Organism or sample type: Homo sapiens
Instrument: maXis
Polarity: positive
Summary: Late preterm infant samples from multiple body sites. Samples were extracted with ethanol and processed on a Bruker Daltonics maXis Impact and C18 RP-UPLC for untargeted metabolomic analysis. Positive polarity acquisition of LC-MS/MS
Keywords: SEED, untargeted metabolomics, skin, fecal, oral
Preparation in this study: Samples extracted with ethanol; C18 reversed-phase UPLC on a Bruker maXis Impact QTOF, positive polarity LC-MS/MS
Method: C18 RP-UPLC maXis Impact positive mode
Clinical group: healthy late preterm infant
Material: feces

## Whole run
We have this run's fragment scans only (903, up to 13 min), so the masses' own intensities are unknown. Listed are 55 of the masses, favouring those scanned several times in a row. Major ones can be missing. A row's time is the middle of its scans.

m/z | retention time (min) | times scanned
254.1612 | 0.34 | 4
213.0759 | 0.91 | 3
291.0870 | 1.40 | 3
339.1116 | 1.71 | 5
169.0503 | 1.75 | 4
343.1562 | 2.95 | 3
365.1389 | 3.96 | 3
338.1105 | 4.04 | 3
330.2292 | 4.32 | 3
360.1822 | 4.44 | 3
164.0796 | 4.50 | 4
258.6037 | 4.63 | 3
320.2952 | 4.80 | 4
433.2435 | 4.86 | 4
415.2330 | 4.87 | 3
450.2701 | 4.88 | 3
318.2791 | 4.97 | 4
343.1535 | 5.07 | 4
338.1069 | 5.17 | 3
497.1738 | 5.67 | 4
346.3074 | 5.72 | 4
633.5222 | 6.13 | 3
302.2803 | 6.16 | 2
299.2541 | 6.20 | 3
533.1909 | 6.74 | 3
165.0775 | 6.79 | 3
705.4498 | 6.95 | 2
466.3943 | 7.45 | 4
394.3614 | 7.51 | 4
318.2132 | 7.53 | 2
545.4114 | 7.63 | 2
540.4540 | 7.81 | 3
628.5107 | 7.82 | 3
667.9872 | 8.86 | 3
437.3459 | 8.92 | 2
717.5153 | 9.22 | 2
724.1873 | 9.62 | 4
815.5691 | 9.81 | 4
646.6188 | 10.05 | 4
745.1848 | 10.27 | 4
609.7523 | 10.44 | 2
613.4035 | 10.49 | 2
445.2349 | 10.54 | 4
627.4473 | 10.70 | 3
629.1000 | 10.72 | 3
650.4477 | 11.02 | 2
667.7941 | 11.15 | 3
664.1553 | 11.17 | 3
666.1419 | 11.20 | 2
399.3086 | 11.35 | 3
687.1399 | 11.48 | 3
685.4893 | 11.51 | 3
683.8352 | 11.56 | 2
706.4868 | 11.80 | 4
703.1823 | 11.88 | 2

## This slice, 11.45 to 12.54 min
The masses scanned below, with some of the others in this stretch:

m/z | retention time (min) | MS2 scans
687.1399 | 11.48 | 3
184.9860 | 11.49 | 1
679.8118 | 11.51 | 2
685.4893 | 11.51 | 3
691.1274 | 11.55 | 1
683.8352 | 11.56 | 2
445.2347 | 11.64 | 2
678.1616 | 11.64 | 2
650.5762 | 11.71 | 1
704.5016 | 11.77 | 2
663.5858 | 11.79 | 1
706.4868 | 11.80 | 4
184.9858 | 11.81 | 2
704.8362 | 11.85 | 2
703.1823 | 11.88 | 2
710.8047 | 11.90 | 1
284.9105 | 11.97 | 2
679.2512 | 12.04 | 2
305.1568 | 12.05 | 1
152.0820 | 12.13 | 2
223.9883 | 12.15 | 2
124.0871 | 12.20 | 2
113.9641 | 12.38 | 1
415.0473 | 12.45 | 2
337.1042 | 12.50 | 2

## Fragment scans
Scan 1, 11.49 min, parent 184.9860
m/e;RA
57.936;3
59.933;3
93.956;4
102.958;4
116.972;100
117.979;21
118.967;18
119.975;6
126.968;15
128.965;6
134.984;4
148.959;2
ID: Likely inorganic or metal-containing ion. Confidence 0.80.

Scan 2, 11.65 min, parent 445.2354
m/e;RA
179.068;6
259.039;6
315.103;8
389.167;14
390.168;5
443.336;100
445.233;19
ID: Best ion formula, uncertain: C20H39NaO7P+. This ion alone may not settle the call. Much of the strong signal is not assigned to this ion.

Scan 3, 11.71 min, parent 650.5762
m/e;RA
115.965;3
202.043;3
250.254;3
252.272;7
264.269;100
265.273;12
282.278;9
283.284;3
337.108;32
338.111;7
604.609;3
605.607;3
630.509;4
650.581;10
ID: Best ion formula, uncertain: C38H77NNaO5+. This ion alone may not settle the call. Confidence 0.61.
Fragment ions: 252.272: C17H34N+; 282.278: C18H36NO+

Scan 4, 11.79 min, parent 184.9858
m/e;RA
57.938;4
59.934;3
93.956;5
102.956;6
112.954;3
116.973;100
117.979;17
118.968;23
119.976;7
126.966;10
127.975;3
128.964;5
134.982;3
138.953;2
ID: Likely inorganic or metal-containing ion. Confidence 0.80.

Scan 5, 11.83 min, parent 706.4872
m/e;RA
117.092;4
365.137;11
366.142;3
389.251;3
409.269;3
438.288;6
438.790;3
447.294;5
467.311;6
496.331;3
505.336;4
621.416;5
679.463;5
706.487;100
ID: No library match. Ranked ion formulas (unconfirmed): C40H69NO7P+, score 0.17.

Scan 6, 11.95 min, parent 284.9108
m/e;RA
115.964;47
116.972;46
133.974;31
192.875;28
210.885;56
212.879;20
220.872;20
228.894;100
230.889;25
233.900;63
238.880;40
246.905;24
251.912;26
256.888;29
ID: Likely inorganic or metal-containing ion. Confidence 0.80.

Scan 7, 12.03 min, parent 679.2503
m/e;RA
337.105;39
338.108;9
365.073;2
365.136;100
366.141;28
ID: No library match. Ranked ion formulas (unconfirmed): C29H43O18+, score 0.21.

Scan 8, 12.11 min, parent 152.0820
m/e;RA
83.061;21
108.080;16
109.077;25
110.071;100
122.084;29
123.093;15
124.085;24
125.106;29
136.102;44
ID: The ion is C7H10N3O+.

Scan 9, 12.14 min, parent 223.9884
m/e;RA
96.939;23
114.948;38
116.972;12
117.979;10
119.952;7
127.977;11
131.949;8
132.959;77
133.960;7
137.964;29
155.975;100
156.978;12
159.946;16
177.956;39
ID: Likely inorganic or metal-containing ion. Confidence 0.80.

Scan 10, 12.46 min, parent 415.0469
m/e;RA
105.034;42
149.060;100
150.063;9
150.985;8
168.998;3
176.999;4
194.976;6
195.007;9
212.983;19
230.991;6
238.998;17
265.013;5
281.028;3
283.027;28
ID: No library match. Ranked ion formulas (unconfirmed): C15H15N2O10S+, score 0.15.

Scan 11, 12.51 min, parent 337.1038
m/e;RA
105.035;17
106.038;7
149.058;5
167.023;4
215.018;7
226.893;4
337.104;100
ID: Tentatively Diethylene glycol dibenzoate, O=C(OCCOCCOC(=O)c1ccccc1)c1ccccc1 or a related isomer (C18H18O5, [M+Na]+). Confidence 0.70.
Structure candidates for C18H18O5 [M+Na]+, most likely first: Diethylene glycol dibenzoate, O=C(OCCOCCOC(=O)c1ccccc1)c1ccccc1 (0.46); not listed (0.54)
Fragment ions: 105.035: C7H5O+; 337.104: precursor

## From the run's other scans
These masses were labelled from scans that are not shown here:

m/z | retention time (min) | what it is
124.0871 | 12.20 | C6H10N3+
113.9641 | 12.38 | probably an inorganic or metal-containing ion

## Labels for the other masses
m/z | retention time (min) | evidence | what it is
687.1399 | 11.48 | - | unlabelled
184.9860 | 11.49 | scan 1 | probably an inorganic or metal-containing ion
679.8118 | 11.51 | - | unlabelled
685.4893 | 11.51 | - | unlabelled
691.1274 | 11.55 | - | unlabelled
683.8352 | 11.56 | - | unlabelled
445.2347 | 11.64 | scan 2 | tentatively C20H39NaO7P+ (the spectrum may be mixed)
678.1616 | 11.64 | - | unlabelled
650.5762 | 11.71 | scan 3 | tentatively C38H77NNaO5+
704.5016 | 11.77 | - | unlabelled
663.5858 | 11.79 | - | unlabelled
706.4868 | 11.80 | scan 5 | unlabelled
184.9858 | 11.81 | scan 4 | probably an inorganic or metal-containing ion
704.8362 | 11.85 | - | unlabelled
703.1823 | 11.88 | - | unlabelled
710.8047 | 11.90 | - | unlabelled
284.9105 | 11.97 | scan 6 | probably an inorganic or metal-containing ion
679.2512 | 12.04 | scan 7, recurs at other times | unlabelled (perhaps background, or a peak's tail)
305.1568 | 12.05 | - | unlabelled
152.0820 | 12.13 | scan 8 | probably C7H10N3O+
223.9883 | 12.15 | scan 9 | probably an inorganic or metal-containing ion
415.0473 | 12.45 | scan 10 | unlabelled
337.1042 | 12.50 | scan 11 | tentatively Diethylene glycol dibenzoate or an isomer, C18H18O5 [M+Na]+, usually a lab contaminant